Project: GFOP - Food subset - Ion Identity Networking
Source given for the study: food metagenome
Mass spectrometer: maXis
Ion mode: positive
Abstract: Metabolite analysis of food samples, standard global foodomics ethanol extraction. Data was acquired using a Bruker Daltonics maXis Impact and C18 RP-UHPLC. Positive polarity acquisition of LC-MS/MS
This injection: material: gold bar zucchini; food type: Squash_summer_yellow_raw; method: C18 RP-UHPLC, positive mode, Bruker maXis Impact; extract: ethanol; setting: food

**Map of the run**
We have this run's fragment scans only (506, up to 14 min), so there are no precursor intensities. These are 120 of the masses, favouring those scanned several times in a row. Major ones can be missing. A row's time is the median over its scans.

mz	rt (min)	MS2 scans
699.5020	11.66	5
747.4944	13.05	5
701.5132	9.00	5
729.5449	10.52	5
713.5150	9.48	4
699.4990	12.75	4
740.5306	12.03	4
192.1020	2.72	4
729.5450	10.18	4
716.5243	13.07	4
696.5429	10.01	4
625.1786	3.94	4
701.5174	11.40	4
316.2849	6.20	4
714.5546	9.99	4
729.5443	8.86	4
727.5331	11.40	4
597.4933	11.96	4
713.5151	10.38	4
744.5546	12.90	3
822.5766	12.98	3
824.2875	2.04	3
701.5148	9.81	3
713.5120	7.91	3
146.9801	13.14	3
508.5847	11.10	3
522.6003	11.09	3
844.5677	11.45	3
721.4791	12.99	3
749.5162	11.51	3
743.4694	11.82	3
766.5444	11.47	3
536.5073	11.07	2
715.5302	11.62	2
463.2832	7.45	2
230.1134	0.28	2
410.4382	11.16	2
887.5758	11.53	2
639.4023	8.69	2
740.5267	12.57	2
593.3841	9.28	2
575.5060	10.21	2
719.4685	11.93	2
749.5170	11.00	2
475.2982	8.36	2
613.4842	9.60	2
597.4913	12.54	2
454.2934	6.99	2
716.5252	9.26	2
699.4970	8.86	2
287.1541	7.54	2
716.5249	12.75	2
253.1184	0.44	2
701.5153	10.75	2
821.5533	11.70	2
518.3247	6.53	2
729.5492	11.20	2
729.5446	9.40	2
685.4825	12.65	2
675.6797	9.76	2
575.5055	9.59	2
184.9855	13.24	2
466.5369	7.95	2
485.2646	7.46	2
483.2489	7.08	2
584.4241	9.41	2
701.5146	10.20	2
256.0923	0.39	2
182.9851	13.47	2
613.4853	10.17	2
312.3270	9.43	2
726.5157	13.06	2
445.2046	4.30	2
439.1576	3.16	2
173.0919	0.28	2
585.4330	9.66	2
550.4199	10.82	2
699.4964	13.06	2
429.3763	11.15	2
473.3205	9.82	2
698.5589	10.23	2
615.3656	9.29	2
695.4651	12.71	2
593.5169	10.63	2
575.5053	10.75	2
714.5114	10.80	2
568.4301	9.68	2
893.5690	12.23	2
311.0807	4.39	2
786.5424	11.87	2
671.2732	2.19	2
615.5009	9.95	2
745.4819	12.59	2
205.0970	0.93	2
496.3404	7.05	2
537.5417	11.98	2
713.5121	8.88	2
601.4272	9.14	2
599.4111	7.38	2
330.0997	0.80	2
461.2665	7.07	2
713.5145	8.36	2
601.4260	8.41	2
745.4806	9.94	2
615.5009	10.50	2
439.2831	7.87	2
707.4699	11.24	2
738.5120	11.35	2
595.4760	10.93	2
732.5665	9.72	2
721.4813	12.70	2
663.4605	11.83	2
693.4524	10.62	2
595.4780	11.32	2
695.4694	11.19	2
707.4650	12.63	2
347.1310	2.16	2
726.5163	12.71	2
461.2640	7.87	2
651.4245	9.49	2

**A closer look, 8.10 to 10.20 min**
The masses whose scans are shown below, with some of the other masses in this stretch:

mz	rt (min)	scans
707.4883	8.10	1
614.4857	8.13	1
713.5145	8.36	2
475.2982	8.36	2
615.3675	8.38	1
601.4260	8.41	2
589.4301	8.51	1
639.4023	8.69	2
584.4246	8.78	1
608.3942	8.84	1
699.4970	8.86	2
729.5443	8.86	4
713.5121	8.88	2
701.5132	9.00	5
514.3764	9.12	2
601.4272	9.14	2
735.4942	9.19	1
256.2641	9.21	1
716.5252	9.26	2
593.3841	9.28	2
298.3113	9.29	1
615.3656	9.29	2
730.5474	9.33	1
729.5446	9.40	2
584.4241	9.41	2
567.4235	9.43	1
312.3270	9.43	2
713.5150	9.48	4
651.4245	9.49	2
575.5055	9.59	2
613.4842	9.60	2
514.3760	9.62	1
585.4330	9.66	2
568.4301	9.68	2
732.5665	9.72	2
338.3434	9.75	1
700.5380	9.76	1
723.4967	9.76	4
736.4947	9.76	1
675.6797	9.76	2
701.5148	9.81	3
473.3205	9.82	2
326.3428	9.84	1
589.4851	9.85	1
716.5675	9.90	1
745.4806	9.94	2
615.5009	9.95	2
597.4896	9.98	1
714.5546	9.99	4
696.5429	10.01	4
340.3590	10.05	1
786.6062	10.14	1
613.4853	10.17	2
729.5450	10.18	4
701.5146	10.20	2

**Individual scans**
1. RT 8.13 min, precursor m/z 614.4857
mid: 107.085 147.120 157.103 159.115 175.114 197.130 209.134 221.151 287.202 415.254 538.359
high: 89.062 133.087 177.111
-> Tentative composition C31H68NO10+.

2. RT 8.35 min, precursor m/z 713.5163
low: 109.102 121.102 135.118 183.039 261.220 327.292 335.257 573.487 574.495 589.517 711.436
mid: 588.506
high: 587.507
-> Likely formula C40H73O8P ([M+H]+, ion C40H74O8P+). Confidence 0.98. Class: Glycerophospholipids.

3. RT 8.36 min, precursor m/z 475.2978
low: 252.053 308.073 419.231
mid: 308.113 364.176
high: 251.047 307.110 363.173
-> Likely formula C28H43O4P ([M+H]+, ion C28H44O4P+). Confidence 0.90. Class: Organic phosphoric acids and derivatives.

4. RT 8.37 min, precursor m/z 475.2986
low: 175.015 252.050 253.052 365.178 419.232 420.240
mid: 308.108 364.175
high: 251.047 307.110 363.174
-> Likely formula C28H43O4P ([M+H]+, ion C28H44O4P+). Confidence 0.90.

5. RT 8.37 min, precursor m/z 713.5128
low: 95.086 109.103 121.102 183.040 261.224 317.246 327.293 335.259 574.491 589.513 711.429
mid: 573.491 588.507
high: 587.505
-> Likely formula C40H73O8P ([M+H]+, ion C40H74O8P+). Confidence 0.98. Class: Glycerophospholipids.

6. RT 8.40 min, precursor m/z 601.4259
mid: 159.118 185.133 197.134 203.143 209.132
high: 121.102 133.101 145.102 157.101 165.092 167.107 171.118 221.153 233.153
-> The ion is C40H57O4+. Confidence 1.00.

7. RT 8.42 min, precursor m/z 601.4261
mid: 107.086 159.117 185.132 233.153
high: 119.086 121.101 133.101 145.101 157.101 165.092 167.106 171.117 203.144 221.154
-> The ion is C40H57O4+. Confidence 1.00.

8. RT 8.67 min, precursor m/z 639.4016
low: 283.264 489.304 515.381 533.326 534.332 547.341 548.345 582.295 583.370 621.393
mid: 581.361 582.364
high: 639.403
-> Formula candidates: C37H55N2O7+ 0.45.

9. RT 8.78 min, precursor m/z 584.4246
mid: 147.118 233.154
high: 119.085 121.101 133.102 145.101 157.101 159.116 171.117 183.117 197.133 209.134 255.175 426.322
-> Fragments with one fitting formula: 171.117 C13H15+, 157.101 C12H13+, 145.101 C11H13+, 133.102 C10H13+, 119.085 C9H11+.

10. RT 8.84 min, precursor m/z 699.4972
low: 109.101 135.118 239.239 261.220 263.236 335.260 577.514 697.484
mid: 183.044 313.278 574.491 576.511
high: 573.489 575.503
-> CCC=CCC=CCC=CCCCCCCCC(=O)OC(COC(=O)CCCCCCCCCCCCCCC)COP(=O)(O)OCC or a close isomer (C39H71O8P, [M+H]+). Confidence 0.92.
Ranked candidates for C39H71O8P [M+H]+:
  CCC=CCC=CCC=CCCCCCCCC(=O)OC(COC(=O)CCCCCCCCCCCCCCC)COP(=O)(O)OCC, p=0.32
  other, p=0.68

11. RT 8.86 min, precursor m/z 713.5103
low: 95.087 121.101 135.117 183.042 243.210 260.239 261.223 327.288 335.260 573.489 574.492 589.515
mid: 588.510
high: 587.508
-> Likely formula C40H73O8P ([M+H]+, ion C40H74O8P+). Confidence 0.97.

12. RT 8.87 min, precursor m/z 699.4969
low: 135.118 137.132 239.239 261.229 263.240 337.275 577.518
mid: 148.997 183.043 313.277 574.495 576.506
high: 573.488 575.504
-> CCC=CCC=CCC=CCCCCCCCC(=O)OC(COC(=O)CCCCCCCCCCCCCCC)COP(=O)(O)OCC or a close isomer (C39H71O8P, [M+H]+). Confidence 0.91. Class: Glycerophospholipids.
Ranked candidates for C39H71O8P [M+H]+:
  CCC=CCC=CCC=CCCCCCCCC(=O)OC(COC(=O)CCCCCCCCCCCCCCC)COP(=O)(O)OCC, p=0.32
  other, p=0.68

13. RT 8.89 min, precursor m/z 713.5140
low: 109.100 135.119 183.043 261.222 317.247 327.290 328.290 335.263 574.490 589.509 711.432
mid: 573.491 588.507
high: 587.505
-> Likely formula C40H73O8P ([M+H]+, ion C40H74O8P+). Confidence 0.97.

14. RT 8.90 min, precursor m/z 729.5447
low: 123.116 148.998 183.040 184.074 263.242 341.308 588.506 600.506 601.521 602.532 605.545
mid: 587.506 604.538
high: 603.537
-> Tentatively CCCCCC=CCC=CCCCCCCCC(=O)OC(COC(=O)CCCCCCCCCCCCCCCCC)COP(=O)(O)OCC or a related isomer (C41H77O8P, [M+H]+). Confidence 0.61.

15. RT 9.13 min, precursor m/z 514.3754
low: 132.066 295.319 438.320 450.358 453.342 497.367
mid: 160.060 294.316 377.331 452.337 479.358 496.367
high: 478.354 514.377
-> Precursor loses H2O to 496.367, 2 H2O to 478.354, CH2O2 + H2O to 450.358. Fragments with one fitting formula: 132.066 C5H10NO3+.

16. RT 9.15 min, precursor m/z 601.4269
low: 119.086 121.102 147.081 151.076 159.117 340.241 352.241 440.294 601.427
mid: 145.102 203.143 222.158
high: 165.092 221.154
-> The ion is C40H57O4+. Confidence 1.00.

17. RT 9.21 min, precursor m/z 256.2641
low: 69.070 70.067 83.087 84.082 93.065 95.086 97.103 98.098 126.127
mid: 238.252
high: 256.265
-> Likely formula C16H33NO ([M+H]+, ion C16H34NO+). Confidence 0.98.

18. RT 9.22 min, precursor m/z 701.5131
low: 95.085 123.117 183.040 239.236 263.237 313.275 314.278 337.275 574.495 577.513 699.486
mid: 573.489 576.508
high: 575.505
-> Tentatively 1-palmitoyl-2-linoleoyl-glycero-3-phosphoethanol, CCCCCC=CCC=CCCCCCCCC(=O)OC(COC(=O)CCCCCCCCCCCCCCC)COP(=O)(O)OCC or a related isomer (C39H73O8P, [M+H]+). Confidence 0.56.

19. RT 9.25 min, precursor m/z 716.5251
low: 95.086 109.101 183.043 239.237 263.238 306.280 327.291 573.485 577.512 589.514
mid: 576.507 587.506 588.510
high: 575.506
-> phosphatidylethanolamine; PE 34:2; C39H74NO8P; [M+H]+.

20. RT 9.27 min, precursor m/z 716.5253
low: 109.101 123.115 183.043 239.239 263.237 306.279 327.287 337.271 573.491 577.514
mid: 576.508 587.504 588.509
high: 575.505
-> Lipid: PE 34:2 (C39H74NO8P, [M+H]+). Only the total of carbons and double bonds is known.

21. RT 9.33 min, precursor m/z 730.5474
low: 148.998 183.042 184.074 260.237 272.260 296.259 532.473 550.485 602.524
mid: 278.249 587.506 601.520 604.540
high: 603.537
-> Precursor loses C6H12O6 to 550.485.

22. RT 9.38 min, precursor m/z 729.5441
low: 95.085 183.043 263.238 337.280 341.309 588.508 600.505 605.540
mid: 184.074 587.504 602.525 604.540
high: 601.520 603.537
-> Tentatively CCCCCC=CCC=CCCCCCCCC(=O)OC(COC(=O)CCCCCCCCCCCCCCCCC)COP(=O)(O)OCC or a related isomer (C41H77O8P, [M+H]+). Confidence 0.62.

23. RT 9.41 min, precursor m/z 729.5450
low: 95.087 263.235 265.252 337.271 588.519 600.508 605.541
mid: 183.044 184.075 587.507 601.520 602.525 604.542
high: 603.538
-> The ion is C41H78O8P+. Confidence 0.94.

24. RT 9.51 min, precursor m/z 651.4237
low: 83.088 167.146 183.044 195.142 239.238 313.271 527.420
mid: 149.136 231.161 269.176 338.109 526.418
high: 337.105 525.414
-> Formula candidates: C38H60NaO7+ 0.13.

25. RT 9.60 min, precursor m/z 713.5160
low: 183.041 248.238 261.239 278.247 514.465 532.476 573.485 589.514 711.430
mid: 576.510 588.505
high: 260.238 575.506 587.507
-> Not annotated.

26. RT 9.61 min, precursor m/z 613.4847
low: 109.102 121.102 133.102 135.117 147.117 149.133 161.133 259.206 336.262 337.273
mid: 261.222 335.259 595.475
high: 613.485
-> The ion is C39H65O5+. Confidence 1.00.

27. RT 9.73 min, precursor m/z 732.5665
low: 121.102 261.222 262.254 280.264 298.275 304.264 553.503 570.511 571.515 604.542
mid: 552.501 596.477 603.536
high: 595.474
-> Precursor loses C6H10O5 to 570.511, C6H12O6 to 552.501. The ion is C40H78NO10+.

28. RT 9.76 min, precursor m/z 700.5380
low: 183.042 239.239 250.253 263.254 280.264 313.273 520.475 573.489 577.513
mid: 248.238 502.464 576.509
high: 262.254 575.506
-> Precursor loses C6H12O6 to 520.475. Likely the lipid HexCer 33:2;O3 (C39H73NO9, [M+H]+). Confidence 0.89.

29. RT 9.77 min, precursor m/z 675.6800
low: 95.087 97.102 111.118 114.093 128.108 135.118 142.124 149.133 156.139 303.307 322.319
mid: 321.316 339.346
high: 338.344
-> The ion is C44H87N2O2+. Confidence 0.99.

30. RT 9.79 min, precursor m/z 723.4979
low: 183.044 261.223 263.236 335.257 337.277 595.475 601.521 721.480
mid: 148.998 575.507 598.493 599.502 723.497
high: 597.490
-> Likely formula C41H71O8P ([M+H]+, ion C41H72O8P+). Confidence 0.96.

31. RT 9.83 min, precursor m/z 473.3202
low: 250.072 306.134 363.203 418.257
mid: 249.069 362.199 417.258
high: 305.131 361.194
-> Likely formula C29H45O3P ([M+H]+, ion C29H46O3P+). Confidence 0.94.
Ranked candidates for C29H45O3P [M+H]+:
  CC(C)(C)c1ccc(OP(C)(=O)Oc2ccc(C(C)(C)C)cc2C(C)(C)C)c(C(C)(C)C)c1, p=0.25
  bis(2,4-ditert-butylphenyl) methyl phosphite, COP(Oc1ccc(C(C)(C)C)cc1C(C)(C)C)Oc1ccc(C(C)(C)C)cc1C(C)(C)C, p=0.14
  Cc1cc(C(C)(C)C)c(OP(O)Oc2ccc(C(C)(C)C)cc2C(C)(C)C)c(C(C)(C)C)c1, p=0.11
  other, p=0.50

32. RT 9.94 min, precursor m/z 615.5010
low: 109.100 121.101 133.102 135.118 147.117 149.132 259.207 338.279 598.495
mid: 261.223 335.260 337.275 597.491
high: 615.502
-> Tentative composition C39H67O5+.

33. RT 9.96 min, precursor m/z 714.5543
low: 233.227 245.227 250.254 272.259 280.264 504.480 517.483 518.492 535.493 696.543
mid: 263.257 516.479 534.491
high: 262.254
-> Precursor loses C6H12O6 to 534.491. A weak lead: HexCer 34:2;O3, C40H75NO9, [M+H]+. Confidence 0.53.

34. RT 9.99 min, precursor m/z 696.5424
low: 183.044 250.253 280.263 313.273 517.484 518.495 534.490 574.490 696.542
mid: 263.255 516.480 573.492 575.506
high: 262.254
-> Appears at about the same time as scan 33, and the two masses fit one molecule, C40H75NO9, as [M+H]+ there and [M+H-H2O]+ here. That would make the ion C40H74NO8+.

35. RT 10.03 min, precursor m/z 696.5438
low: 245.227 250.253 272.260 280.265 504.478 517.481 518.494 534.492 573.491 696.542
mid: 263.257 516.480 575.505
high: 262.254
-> Elutes with scan 33, and the two masses fit one molecule, C40H75NO9, as [M+H]+ there and [M+H-H2O]+ here. So this ion is probably C40H74NO8+.

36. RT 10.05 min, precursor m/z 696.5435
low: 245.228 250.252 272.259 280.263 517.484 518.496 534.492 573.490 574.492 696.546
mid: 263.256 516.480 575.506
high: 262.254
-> Elutes with scan 33, and together they fit one molecule, C40H75NO9, as [M+H]+ there and [M+H-H2O]+ here. That would make the ion C40H74NO8+.

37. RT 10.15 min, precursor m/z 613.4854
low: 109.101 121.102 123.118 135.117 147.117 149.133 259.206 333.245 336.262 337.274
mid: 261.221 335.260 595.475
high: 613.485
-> The ion is C39H65O5+. Confidence 1.00. Class: Glycerolipids.

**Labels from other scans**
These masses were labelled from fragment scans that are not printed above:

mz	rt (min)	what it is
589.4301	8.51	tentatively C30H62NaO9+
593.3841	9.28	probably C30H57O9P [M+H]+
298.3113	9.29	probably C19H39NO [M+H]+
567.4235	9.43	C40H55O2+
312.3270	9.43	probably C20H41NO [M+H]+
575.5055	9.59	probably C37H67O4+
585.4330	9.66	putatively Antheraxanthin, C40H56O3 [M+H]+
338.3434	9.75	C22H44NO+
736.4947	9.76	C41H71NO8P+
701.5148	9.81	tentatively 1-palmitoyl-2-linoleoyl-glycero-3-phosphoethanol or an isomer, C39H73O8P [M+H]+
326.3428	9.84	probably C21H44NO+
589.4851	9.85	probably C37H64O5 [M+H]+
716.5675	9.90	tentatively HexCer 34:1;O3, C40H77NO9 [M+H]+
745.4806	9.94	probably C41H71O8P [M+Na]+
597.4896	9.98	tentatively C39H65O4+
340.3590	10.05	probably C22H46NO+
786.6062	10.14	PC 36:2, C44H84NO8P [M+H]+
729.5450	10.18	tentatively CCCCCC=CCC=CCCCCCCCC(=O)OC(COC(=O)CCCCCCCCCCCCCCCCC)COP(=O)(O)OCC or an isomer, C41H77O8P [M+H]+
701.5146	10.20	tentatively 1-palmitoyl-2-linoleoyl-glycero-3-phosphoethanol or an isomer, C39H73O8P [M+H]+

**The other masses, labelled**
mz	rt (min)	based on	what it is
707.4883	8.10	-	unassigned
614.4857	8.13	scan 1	tentatively C31H68NO10+
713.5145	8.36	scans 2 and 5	probably C40H73O8P [M+H]+
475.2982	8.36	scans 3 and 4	probably C28H43O4P [M+H]+
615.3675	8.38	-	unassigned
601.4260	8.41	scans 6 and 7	C40H57O4+
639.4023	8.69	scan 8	unassigned
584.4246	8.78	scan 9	unassigned
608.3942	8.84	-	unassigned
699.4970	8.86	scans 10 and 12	CCC=CCC=CCC=CCCCCCCCC(=O)OC(COC(=O)CCCCCCCCCCCCCCC)COP(=O)(O)OCC or an isomer, C39H71O8P [M+H]+
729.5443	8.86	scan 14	tentatively CCCCCC=CCC=CCCCCCCCC(=O)OC(COC(=O)CCCCCCCCCCCCCCCCC)COP(=O)(O)OCC or an isomer, C41H77O8P [M+H]+
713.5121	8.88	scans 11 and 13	probably C40H73O8P [M+H]+
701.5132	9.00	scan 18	tentatively 1-palmitoyl-2-linoleoyl-glycero-3-phosphoethanol or an isomer, C39H73O8P [M+H]+
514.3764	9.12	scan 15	unassigned
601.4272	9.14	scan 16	C40H57O4+
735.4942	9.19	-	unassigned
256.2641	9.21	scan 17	probably C16H33NO [M+H]+
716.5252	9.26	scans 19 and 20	PE 34:2, C39H74NO8P [M+H]+
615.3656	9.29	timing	probably [M+Na]+ of the molecule that gives 593.3841 (C30H57O9P)
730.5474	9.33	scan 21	unassigned
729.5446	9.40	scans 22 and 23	tentatively CCCCCC=CCC=CCCCCCCCC(=O)OC(COC(=O)CCCCCCCCCCCCCCCCC)COP(=O)(O)OCC or an isomer, C41H77O8P [M+H]+
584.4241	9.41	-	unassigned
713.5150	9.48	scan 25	unassigned
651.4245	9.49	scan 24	unassigned
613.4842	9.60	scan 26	C39H65O5+
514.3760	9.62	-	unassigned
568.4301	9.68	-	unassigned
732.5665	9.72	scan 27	probably C40H78NO10+
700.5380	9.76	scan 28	likely HexCer 33:2;O3, C39H73NO9 [M+H]+
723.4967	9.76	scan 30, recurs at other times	probably C41H71O8P [M+H]+ (perhaps background, or a peak's tail)
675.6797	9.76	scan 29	C44H87N2O2+
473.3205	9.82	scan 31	probably C29H45O3P [M+H]+
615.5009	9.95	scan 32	tentatively C39H67O5+
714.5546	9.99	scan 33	tentatively HexCer 34:2;O3, C40H75NO9 [M+H]+
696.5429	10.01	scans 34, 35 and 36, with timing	probably [M+H-H2O]+ of the molecule that gives 714.5546 (tentatively HexCer 34:2;O3)
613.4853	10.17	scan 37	C39H65O5+

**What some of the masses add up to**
- At 9.28 min, 2 masses probably come from one molecule, C30H57O9P: 593.3841 [M+H]+ and 615.3656 [M+Na]+.
- At 9.99 min, 2 masses probably come from one molecule, tentatively HexCer 34:2;O3 (C40H75NO9): 714.5546 [M+H]+ and 696.5429 [M+H-H2O]+.